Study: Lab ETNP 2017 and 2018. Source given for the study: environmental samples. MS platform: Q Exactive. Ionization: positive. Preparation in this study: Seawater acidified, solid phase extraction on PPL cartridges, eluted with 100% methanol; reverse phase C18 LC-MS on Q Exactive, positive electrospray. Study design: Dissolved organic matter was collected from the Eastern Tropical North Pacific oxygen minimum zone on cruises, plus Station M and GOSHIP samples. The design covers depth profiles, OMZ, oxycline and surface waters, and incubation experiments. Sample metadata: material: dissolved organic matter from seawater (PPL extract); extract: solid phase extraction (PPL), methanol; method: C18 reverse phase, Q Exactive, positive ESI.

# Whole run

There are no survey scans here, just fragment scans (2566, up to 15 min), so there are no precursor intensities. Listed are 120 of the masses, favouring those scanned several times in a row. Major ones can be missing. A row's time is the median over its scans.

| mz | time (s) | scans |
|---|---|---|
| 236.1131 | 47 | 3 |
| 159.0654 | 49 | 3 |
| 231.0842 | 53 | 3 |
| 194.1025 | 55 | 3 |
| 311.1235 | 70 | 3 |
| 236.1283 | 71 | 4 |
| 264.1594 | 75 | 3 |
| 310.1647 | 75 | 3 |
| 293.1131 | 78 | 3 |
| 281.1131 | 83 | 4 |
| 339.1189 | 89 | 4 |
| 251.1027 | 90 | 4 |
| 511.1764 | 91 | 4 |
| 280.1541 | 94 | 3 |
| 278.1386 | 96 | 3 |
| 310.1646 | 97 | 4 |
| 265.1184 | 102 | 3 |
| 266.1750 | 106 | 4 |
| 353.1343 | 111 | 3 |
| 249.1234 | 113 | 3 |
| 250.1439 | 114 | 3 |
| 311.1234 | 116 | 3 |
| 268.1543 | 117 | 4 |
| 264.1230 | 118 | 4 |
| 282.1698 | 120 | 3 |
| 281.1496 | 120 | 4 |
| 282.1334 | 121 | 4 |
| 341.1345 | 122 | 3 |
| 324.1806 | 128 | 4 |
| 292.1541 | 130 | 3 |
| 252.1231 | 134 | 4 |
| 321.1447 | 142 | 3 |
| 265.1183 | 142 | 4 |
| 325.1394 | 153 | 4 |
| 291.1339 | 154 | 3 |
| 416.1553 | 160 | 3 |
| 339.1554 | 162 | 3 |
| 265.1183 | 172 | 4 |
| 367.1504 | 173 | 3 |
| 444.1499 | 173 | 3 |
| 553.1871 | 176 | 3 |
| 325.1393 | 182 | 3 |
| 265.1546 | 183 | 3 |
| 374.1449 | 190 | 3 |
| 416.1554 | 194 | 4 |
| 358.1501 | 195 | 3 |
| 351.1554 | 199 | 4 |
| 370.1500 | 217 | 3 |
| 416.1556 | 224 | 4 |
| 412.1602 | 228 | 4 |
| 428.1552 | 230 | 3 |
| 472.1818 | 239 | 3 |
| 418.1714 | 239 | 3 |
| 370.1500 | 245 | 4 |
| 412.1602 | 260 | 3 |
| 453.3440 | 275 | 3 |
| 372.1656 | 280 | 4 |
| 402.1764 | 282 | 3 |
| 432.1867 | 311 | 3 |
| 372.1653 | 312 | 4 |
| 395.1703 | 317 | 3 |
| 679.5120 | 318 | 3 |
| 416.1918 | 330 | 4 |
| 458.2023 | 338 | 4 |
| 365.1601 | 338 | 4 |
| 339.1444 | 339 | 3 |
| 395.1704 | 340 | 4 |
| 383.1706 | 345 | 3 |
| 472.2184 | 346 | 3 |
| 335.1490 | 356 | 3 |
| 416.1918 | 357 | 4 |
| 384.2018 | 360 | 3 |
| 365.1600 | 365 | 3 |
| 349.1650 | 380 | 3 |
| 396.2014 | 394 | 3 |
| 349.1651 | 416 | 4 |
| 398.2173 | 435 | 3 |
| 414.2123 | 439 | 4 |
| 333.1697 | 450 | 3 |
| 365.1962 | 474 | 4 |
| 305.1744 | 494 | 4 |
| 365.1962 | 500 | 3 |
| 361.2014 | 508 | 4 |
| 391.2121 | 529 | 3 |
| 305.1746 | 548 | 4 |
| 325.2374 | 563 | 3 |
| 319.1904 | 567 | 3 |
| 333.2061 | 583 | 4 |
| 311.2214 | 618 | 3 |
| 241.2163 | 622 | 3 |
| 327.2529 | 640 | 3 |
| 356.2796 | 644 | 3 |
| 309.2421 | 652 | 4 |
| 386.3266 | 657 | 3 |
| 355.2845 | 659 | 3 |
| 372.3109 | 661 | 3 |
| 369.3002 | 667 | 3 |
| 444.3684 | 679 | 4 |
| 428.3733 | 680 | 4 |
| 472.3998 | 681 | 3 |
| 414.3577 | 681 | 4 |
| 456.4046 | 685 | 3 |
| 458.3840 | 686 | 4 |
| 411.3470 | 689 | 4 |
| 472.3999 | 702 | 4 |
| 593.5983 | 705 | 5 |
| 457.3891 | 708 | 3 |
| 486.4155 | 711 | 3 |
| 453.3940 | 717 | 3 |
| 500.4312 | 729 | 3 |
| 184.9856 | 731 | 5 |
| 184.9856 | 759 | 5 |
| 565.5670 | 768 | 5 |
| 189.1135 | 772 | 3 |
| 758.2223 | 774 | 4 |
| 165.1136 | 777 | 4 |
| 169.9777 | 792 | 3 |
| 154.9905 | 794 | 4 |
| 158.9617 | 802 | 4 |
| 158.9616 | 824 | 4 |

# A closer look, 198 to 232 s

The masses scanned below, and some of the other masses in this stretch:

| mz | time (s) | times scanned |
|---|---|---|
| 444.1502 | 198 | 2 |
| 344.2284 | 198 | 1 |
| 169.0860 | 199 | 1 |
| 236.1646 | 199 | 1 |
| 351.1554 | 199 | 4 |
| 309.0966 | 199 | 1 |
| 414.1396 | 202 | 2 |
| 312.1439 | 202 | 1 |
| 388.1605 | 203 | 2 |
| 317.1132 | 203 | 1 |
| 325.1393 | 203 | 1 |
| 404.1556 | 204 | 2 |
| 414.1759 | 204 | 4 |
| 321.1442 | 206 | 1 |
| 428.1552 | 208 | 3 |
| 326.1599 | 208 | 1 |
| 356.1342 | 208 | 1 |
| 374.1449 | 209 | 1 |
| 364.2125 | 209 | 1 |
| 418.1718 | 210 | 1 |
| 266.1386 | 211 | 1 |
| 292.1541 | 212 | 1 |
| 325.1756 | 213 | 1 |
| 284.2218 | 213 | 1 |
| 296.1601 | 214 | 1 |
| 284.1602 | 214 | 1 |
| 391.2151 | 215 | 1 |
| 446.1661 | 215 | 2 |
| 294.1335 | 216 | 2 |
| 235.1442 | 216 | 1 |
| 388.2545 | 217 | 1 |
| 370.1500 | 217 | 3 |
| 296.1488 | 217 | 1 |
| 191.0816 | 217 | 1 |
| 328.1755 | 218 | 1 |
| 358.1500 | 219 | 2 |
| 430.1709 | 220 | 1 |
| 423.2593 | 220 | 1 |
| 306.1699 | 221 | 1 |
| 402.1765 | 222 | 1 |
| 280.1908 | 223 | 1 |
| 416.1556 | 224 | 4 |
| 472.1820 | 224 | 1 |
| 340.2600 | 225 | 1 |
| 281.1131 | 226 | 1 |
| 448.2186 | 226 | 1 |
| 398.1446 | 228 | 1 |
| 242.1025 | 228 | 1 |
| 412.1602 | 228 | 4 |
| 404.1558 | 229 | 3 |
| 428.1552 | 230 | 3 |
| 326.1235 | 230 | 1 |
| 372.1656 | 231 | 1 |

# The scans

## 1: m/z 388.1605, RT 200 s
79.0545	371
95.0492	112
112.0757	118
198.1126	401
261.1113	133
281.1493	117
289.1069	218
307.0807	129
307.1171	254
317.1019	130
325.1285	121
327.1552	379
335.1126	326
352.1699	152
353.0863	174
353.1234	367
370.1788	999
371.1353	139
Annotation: Ion formula C17H26NO9+; adduct and structure open. (p = 0.99).
Peak assignments: 371.1353 = C17H23O9+ | 353.1234 = C17H21O8+ | 335.1126 = C17H19O7+ | 325.1285 = C16H21O7+ | 317.1019 = C17H17O6+ | 307.1171 = C16H19O6+ | 307.0807 = C15H15O7+ | 289.1069 = C16H17O5+ | 261.1113 = C15H17O4+ | 198.1126 = C10H16NO3+ | 95.0492 = C6H7O+ | 79.0545 = C6H7+

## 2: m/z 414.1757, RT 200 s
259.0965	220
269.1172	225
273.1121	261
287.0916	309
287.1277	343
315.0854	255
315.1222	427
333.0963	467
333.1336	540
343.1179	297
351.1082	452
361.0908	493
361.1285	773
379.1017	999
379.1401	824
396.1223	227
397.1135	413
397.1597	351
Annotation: C19H28NO9+; most likely C19H24O9 as [M+NH4]+. No structure assigned. (p = 0.96).
Peak assignments: 379.1401 = C19H23O8+ | 361.1285 = C19H21O7+ | 351.1082 = C17H19O8+ | 343.1179 = C19H19O6+ | 333.1336 = C18H21O6+ | 333.0963 = C17H17O7+ | 315.1222 = C18H19O5+ | 315.0854 = C17H15O6+ | 287.1277 = C17H19O4+ | 287.0916 = C16H15O5+ | 273.1121 = C16H17O4+ | 269.1172 = C17H17O3+

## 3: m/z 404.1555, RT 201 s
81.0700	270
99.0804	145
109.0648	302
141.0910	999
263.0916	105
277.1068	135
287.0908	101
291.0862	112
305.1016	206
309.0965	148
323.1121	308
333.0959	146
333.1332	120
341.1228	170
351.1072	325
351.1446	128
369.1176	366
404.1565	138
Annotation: C17H26NO10+; most likely C17H22O10 as [M+NH4]+. No structure assigned. (p = 0.91).
Peak assignments: 404.1565 = C17H26NO10+ (precursor) | 369.1176 = C17H21O9+ | 351.1072 = C17H19O8+ | 341.1228 = C16H21O8+ | 333.0959 = C17H17O7+ | 323.1121 = C16H19O7+ | 309.0965 = C15H17O7+ | 305.1016 = C16H17O6+ | 291.0862 = C15H15O6+ | 287.0908 = C16H15O5+ | 277.1068 = C15H17O5+ | 263.0916 = C14H15O5+ | 141.0910 = C8H13O2+ | 109.0648 = C7H9O+ | 99.0804 = C6H11O+ | 81.0700 = C6H9+

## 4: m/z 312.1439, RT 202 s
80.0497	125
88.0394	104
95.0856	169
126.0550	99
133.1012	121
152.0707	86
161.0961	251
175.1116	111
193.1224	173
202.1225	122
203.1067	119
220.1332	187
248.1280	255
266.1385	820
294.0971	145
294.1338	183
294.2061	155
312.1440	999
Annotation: Level 3: C15H21NO6 | [M+H]+ | 3-Pyrrolidineacetic acid, 2-carboxy-4-[(1Z,3E,5R)-5-carboxy-1-methyl-1,3-hexadien-1-yl]-, (2S,3S,4S)- or isomer | CC(=CC=CC(C)C(=O)O)C1CNC(C(=O)O)C1CC(=O)O. Compound class: Carboxylic acids and derivatives.
Peak assignments: 312.1440 = C15H22NO6+ (precursor) | 294.1338 = C15H20NO5+ | 266.1385 = C14H20NO4+ | 248.1280 = C14H18NO3+ | 220.1332 = C13H18NO2+ | 203.1067 = C13H15O2+ | 202.1225 = C13H16NO+ | 193.1224 = C12H17O2+ | 175.1116 = C12H15O+ | 161.0961 = C11H13O+ | 152.0707 = C8H10NO2+ | 126.0550 = C6H8NO2+ | 95.0856 = C7H11+ | 88.0394 = C3H6NO2+ | 80.0497 = C5H6N+

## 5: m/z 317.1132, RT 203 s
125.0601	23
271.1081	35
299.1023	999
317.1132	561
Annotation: Ion formula C16H17N2O5+; adduct and structure open. (p = 0.98).
Peak assignments: 317.1132 = C16H17N2O5+ (precursor) | 299.1023 = C16H15N2O4+

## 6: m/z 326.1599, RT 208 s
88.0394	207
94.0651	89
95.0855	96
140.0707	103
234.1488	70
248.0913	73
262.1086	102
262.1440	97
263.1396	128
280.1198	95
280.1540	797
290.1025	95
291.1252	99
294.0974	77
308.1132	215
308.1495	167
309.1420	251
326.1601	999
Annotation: C16H24NO6+; most likely C16H23NO6 as [M+H]+. No structure assigned. (p = 0.95).
Peak assignments: 326.1601 = C16H24NO6+ (precursor) | 308.1495 = C16H22NO5+ | 280.1540 = C15H22NO4+ | 262.1440 = C15H20NO3+ | 248.0913 = C13H14NO4+ | 234.1488 = C14H20NO2+ | 140.0707 = C7H10NO2+ | 95.0855 = C7H11+ | 94.0651 = C6H8N+ | 88.0394 = C3H6NO2+

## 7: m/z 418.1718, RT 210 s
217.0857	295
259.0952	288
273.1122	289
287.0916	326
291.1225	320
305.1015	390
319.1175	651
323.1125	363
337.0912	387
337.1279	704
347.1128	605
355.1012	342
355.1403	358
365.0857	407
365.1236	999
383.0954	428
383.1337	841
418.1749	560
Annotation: C18H28NO10+; most likely C18H24O10 as [M+NH4]+. No structure assigned. (p = 0.96).
Peak assignments: 418.1749 = C18H28NO10+ (precursor) | 383.1337 = C18H23O9+ | 365.1236 = C18H21O8+ | 355.1403 = C17H23O8+ | 355.1012 = C16H19O9+ | 347.1128 = C18H19O7+ | 337.1279 = C17H21O7+ | 337.0912 = C16H17O8+ | 323.1125 = C16H19O7+ | 319.1175 = C17H19O6+ | 305.1015 = C16H17O6+ | 291.1225 = C16H19O5+ | 287.0916 = C16H15O5+ | 273.1122 = C16H17O4+ | 217.0857 = C13H13O3+

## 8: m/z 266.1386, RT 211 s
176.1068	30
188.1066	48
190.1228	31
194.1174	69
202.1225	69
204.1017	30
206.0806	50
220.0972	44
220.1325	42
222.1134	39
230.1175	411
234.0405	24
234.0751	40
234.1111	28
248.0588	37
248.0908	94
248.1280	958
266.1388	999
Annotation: Ion formula C14H20NO4+; adduct and structure open. (p = 1.00).
Peak assignments: 266.1388 = C14H20NO4+ (precursor) | 248.1280 = C14H18NO3+ | 230.1175 = C14H16NO2+ | 222.1134 = C12H16NO3+ | 220.1325 = C13H18NO2+ | 220.0972 = C12H14NO3+ | 206.0806 = C11H12NO3+ | 202.1225 = C13H16NO+ | 194.1174 = C11H16NO2+ | 188.1066 = C12H14NO+

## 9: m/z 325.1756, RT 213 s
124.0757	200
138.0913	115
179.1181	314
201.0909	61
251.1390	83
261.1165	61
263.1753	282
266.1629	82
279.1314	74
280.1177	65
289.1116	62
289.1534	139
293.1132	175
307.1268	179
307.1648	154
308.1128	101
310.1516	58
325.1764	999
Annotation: Ion formula C16H25N2O5+; adduct and structure open. (p = 0.91).
Peak assignments: 325.1764 = C16H25N2O5+ (precursor) | 310.1516 = C15H22N2O5+• | 307.1648 = C16H23N2O4+ | 280.1177 = C14H18NO5+ | 266.1629 = C14H22N2O3+• | 263.1753 = C15H23N2O2+ | 251.1390 = C13H19N2O3+ | 201.0909 = C13H13O2+ | 179.1181 = C10H15N2O+ | 138.0913 = C8H12NO+ | 124.0757 = C7H10NO+

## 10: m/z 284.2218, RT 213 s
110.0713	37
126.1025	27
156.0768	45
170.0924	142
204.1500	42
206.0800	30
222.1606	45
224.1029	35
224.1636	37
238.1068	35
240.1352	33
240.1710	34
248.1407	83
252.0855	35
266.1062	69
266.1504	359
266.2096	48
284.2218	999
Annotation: Ion formula C16H30NO3+; adduct and structure open. A better scan would help confirm this.

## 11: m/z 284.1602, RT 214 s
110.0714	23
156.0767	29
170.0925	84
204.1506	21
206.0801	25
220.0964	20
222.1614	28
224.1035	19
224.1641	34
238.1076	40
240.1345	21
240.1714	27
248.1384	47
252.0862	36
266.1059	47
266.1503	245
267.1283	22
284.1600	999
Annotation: Tentative composition C13H22N3O4+. (p = 0.85).
Peak assignments: 284.1600 = C13H22N3O4+ (precursor) | 266.1503 = C13H20N3O3+ | 248.1384 = C13H18N3O2+ | 240.1714 = C12H22N3O2+ | 240.1345 = C11H18N3O3+ | 238.1076 = C12H16NO4+ | 224.1035 = C10H14N3O3+ | 220.0964 = C12H14NO3+ | 170.0925 = C7H12N3O2+ | 156.0767 = C6H10N3O2+ | 110.0714 = C5H8N3+

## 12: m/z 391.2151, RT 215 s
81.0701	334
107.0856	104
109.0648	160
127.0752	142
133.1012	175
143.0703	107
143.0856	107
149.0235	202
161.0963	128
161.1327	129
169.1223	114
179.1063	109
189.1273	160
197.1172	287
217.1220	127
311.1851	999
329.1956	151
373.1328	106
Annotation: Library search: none. Formula candidates: C19H35O6S+, score 0.16. Small ions: 169.1223 C10H17O2+, 161.1327 C12H17+, 143.0856 C11H11+, 143.0703 C7H11O3+, 127.0752 C7H11O2+, 109.0648 C7H9O+, 107.0856 C8H11+, 81.0701 C6H9+.

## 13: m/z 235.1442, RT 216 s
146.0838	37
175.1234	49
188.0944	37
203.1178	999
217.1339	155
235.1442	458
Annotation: C13H19N2O2+; most likely C13H18N2O2 as [M+H]+. No structure assigned. (p = 0.74).
Peak assignments: 235.1442 = C13H19N2O2+ (precursor) | 217.1339 = C13H17N2O+ | 203.1178 = C12H15N2O+ | 175.1234 = C11H15N2+

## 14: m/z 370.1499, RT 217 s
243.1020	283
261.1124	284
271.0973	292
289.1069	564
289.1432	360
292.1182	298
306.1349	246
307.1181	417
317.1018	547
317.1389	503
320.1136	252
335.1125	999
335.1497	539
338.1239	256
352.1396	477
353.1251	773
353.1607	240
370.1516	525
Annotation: Ion formula C17H24NO8+; adduct and structure open. (p = 0.99).
Peak assignments: 370.1516 = C17H24NO8+ (precursor) | 352.1396 = C17H22NO7+ | 338.1239 = C16H20NO7+ | 335.1125 = C17H19O7+ | 320.1136 = C16H18NO6+ | 317.1018 = C17H17O6+ | 307.1181 = C16H19O6+ | 306.1349 = C16H20NO5+ | 292.1182 = C15H18NO5+ | 289.1069 = C16H17O5+ | 271.0973 = C16H15O4+ | 261.1124 = C15H17O4+ | 243.1020 = C15H15O3+

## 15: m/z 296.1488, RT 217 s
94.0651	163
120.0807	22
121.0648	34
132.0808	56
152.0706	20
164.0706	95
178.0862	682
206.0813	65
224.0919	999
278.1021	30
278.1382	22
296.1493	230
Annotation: Ion formula C15H22NO5+; adduct and structure open. (p = 0.99).
Peak assignments: 296.1493 = C15H22NO5+ (precursor) | 224.0919 = C11H14NO4+ | 206.0813 = C11H12NO3+ | 178.0862 = C10H12NO2+ | 164.0706 = C9H10NO2+ | 132.0808 = C9H10N+ | 94.0651 = C6H8N+

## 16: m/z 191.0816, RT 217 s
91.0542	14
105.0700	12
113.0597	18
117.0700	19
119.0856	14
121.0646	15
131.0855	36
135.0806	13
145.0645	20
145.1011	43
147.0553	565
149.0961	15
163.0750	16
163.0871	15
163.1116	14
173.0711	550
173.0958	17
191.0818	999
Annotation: C10H11N2O2+; most likely C10H10N2O2 as [M+H]+. No structure assigned. (p = 0.90).
Chance of each structure for C10H10N2O2 [M+H]+: 3-(2-Hydroxyethyl)quinazolin-4(3H)-one, O=c1c2ccccc2ncn1CCO (0.10) | 2-[(1S)-1-hydroxyethyl]-1H-quinazolin-4-one, CC(O)c1nc(O)c2ccccc2n1 (0.05) | other (0.85)
Peak assignments: 191.0818 = C10H11N2O2+ (precursor) | 173.0711 = C10H9N2O+ | 147.0553 = C8H7N2O+

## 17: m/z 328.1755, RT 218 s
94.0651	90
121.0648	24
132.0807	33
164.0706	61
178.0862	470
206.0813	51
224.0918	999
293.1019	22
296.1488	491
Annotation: Tentative composition C16H26NO6+. (p = 0.60).
Peak assignments: 296.1488 = C15H22NO5+ | 224.0918 = C11H14NO4+ | 178.0862 = C10H12NO2+ | 164.0706 = C9H10NO2+ | 94.0651 = C6H8N+

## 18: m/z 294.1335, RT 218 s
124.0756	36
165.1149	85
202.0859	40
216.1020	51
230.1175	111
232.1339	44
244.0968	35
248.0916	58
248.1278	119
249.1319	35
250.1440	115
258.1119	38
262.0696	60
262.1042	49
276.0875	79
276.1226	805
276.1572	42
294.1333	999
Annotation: C15H20NO5+; most likely C15H19NO5 as [M+H]+. No structure assigned. (p = 0.88).
Peak assignments: 294.1333 = C15H20NO5+ (precursor) | 276.1226 = C15H18NO4+ | 258.1119 = C15H16NO3+ | 250.1440 = C14H20NO3+ | 248.1278 = C14H18NO3+ | 248.0916 = C13H14NO4+ | 244.0968 = C14H14NO3+ | 232.1339 = C14H18NO2+ | 230.1175 = C14H16NO2+ | 216.1020 = C13H14NO2+ | 202.0859 = C12H12NO2+ | 165.1149 = C10H15NO+• | 124.0756 = C7H10NO+

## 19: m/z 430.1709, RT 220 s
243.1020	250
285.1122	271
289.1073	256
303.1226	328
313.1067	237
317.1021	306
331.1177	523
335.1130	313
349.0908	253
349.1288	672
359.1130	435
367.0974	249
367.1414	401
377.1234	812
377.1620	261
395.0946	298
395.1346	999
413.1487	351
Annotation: C19H28NO10+; most likely C19H24O10 as [M+NH4]+. No structure assigned. (p = 0.97).
Peak assignments: 395.1346 = C19H23O9+ | 377.1234 = C19H21O8+ | 359.1130 = C19H19O7+ | 349.1288 = C18H21O7+ | 349.0908 = C17H17O8+ | 335.1130 = C17H19O7+ | 331.1177 = C18H19O6+ | 317.1021 = C17H17O6+ | 313.1067 = C18H17O5+ | 303.1226 = C17H19O5+ | 289.1073 = C16H17O5+ | 285.1122 = C17H17O4+

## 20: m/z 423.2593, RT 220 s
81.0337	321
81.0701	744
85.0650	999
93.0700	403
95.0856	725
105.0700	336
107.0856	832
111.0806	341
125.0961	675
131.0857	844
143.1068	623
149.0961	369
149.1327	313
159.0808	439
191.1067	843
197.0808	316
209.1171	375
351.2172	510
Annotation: Tentative composition C20H39O9+. (p = 0.75).
Peak assignments: 351.2172 = C20H31O5+ | 209.1171 = C12H17O3+ | 197.0808 = C10H13O4+ | 191.1067 = C12H15O2+ | 159.0808 = C11H11O+ | 149.1327 = C11H17+ | 149.0961 = C10H13O+ | 143.1068 = C8H15O2+ | 131.0857 = C10H11+ | 125.0961 = C8H13O+ | 111.0806 = C7H11O+ | 107.0856 = C8H11+ | 105.0700 = C8H9+ | 95.0856 = C7H11+ | 93.0700 = C7H9+ | 85.0650 = C5H9O+ | 81.0701 = C6H9+ | 81.0337 = C5H5O+

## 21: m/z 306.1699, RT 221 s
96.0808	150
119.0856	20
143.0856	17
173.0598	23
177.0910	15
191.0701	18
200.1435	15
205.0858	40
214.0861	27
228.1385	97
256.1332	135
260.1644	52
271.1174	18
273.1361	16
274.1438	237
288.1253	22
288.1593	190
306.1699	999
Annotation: C17H24NO4+; most likely C17H23NO4 as [M+H]+. No structure assigned. (p = 0.89).
Peak assignments: 306.1699 = C17H24NO4+ (precursor) | 288.1593 = C17H22NO3+ | 274.1438 = C16H20NO3+ | 260.1644 = C16H22NO2+ | 256.1332 = C16H18NO2+ | 228.1385 = C15H18NO+ | 205.0858 = C12H13O3+ | 200.1435 = C14H18N+ | 191.0701 = C11H11O3+ | 177.0910 = C11H13O2+ | 173.0598 = C11H9O2+ | 143.0856 = C11H11+ | 119.0856 = C9H11+ | 96.0808 = C6H10N+

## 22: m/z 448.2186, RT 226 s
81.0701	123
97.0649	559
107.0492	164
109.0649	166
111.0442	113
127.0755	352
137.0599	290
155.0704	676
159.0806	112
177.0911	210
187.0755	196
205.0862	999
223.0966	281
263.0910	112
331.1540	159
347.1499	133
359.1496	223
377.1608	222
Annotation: C20H34NO10+; most likely C20H30O10 as [M+NH4]+. No structure assigned. (p = 0.97).
Peak assignments: 377.1608 = C20H25O7+ | 359.1496 = C20H23O6+ | 347.1499 = C19H23O6+ | 331.1540 = C19H23O5+ | 223.0966 = C12H15O4+ | 205.0862 = C12H13O3+ | 187.0755 = C12H11O2+ | 177.0911 = C11H13O2+ | 159.0806 = C11H11O+ | 155.0704 = C8H11O3+ | 137.0599 = C8H9O2+ | 127.0755 = C7H11O2+ | 111.0442 = C6H7O2+ | 109.0649 = C7H9O+ | 107.0492 = C7H7O+ | 97.0649 = C6H9O+ | 81.0701 = C6H9+

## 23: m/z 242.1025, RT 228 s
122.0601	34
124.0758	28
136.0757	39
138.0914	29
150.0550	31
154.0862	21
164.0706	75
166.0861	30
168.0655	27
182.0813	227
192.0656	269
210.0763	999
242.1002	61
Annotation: C11H16NO5+; most likely C11H15NO5 as [M+H]+. No structure assigned. (p = 0.89).
Peak assignments: 242.1002 = C11H16NO5+ (precursor) | 210.0763 = C10H12NO4+ | 192.0656 = C10H10NO3+ | 182.0813 = C9H12NO3+ | 164.0706 = C9H10NO2+

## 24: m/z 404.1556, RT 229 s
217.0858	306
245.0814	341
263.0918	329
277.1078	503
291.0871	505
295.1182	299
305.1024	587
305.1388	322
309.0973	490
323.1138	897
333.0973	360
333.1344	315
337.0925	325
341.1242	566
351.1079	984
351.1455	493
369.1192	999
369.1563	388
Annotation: C17H26NO10+; most likely C17H22O10 as [M+NH4]+. No structure assigned. (p = 0.93).
Peak assignments: 369.1192 = C17H21O9+ | 351.1079 = C17H19O8+ | 341.1242 = C16H21O8+ | 337.0925 = C16H17O8+ | 333.0973 = C17H17O7+ | 323.1138 = C16H19O7+ | 309.0973 = C15H17O7+ | 305.1024 = C16H17O6+ | 295.1182 = C15H19O6+ | 291.0871 = C15H15O6+ | 277.1078 = C15H17O5+ | 263.0918 = C14H15O5+ | 245.0814 = C14H13O4+ | 217.0858 = C13H13O3+

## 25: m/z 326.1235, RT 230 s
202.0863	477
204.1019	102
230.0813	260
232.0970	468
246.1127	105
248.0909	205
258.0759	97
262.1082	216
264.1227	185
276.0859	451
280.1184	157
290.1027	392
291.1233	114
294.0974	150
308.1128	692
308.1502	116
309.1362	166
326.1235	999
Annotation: C15H20NO7+; most likely C15H19NO7 as [M+H]+. No structure assigned. (p = 0.85).
Peak assignments: 326.1235 = C15H20NO7+ (precursor) | 308.1128 = C15H18NO6+ | 294.0974 = C14H16NO6+ | 290.1027 = C15H16NO5+ | 280.1184 = C14H18NO5+ | 276.0859 = C14H14NO5+ | 264.1227 = C14H18NO4+ | 262.1082 = C14H16NO4+ | 258.0759 = C14H12NO4+ | 248.0909 = C13H14NO4+ | 246.1127 = C14H16NO3+ | 232.0970 = C13H14NO3+ | 230.0813 = C13H12NO3+ | 204.1019 = C12H14NO2+ | 202.0863 = C12H12NO2+

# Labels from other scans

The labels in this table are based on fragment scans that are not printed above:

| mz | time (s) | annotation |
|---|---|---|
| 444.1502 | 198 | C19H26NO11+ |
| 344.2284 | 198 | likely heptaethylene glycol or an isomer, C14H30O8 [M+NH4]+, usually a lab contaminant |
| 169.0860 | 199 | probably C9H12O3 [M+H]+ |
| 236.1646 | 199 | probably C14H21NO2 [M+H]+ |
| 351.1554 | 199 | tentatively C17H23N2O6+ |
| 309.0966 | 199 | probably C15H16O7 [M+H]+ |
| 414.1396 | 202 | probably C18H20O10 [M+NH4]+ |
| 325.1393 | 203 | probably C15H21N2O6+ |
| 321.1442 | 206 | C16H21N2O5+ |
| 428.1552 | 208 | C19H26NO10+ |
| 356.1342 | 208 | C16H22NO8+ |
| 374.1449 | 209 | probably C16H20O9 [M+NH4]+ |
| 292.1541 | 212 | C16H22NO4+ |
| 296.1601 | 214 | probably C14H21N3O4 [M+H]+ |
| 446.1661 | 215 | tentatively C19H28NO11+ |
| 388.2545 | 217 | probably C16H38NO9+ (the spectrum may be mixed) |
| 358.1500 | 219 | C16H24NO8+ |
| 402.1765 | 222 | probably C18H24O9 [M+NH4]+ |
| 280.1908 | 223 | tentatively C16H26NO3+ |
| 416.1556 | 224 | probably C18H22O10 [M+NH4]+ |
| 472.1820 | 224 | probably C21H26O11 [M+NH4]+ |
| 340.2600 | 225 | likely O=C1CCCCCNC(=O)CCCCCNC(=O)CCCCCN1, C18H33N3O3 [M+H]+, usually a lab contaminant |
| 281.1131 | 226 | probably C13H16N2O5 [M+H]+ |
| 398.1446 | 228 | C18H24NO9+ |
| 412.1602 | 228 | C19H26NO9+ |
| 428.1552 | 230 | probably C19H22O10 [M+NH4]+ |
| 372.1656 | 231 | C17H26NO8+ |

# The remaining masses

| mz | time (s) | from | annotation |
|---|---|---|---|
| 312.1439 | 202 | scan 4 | tentatively 3-Pyrrolidineacetic acid, 2-carboxy-4-[(1Z,3E,5R)-5-carboxy-1-methyl-1,3-hexadien-1-yl]-, (2S,3S,4S)- or an isomer, C15H21NO6 [M+H]+ |
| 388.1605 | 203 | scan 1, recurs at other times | C17H26NO9+ (perhaps background, or a peak's tail) |
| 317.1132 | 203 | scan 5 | C16H17N2O5+ |
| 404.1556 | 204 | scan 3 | probably C17H22O10 [M+NH4]+ |
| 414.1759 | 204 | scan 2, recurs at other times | probably C19H24O9 [M+NH4]+ (perhaps background, or a peak's tail) |
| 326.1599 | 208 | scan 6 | probably C16H23NO6 [M+H]+ |
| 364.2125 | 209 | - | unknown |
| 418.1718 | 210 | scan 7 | probably C18H24O10 [M+NH4]+ |
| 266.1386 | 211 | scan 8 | C14H20NO4+ |
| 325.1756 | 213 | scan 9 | C16H25N2O5+ |
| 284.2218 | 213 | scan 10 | probably C16H30NO3+ |
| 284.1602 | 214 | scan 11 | tentatively C13H22N3O4+ |
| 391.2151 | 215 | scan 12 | unknown |
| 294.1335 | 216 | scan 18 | probably C15H19NO5 [M+H]+ |
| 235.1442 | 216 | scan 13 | probably C13H18N2O2 [M+H]+ |
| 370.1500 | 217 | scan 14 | C17H24NO8+ |
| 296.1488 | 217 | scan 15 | C15H22NO5+ |
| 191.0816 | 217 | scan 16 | probably C10H10N2O2 [M+H]+ |
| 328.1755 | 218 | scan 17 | tentatively C16H26NO6+ |
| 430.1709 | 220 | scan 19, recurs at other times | probably C19H24O10 [M+NH4]+ (perhaps background, or a peak's tail) |
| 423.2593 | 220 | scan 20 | tentatively C20H39O9+ |
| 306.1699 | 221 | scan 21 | probably C17H23NO4 [M+H]+ |
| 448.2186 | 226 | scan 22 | probably C20H30O10 [M+NH4]+ |
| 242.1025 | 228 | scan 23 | probably C11H15NO5 [M+H]+ |
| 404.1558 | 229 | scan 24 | probably C17H22O10 [M+NH4]+ |
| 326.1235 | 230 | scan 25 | probably C15H19NO7 [M+H]+ |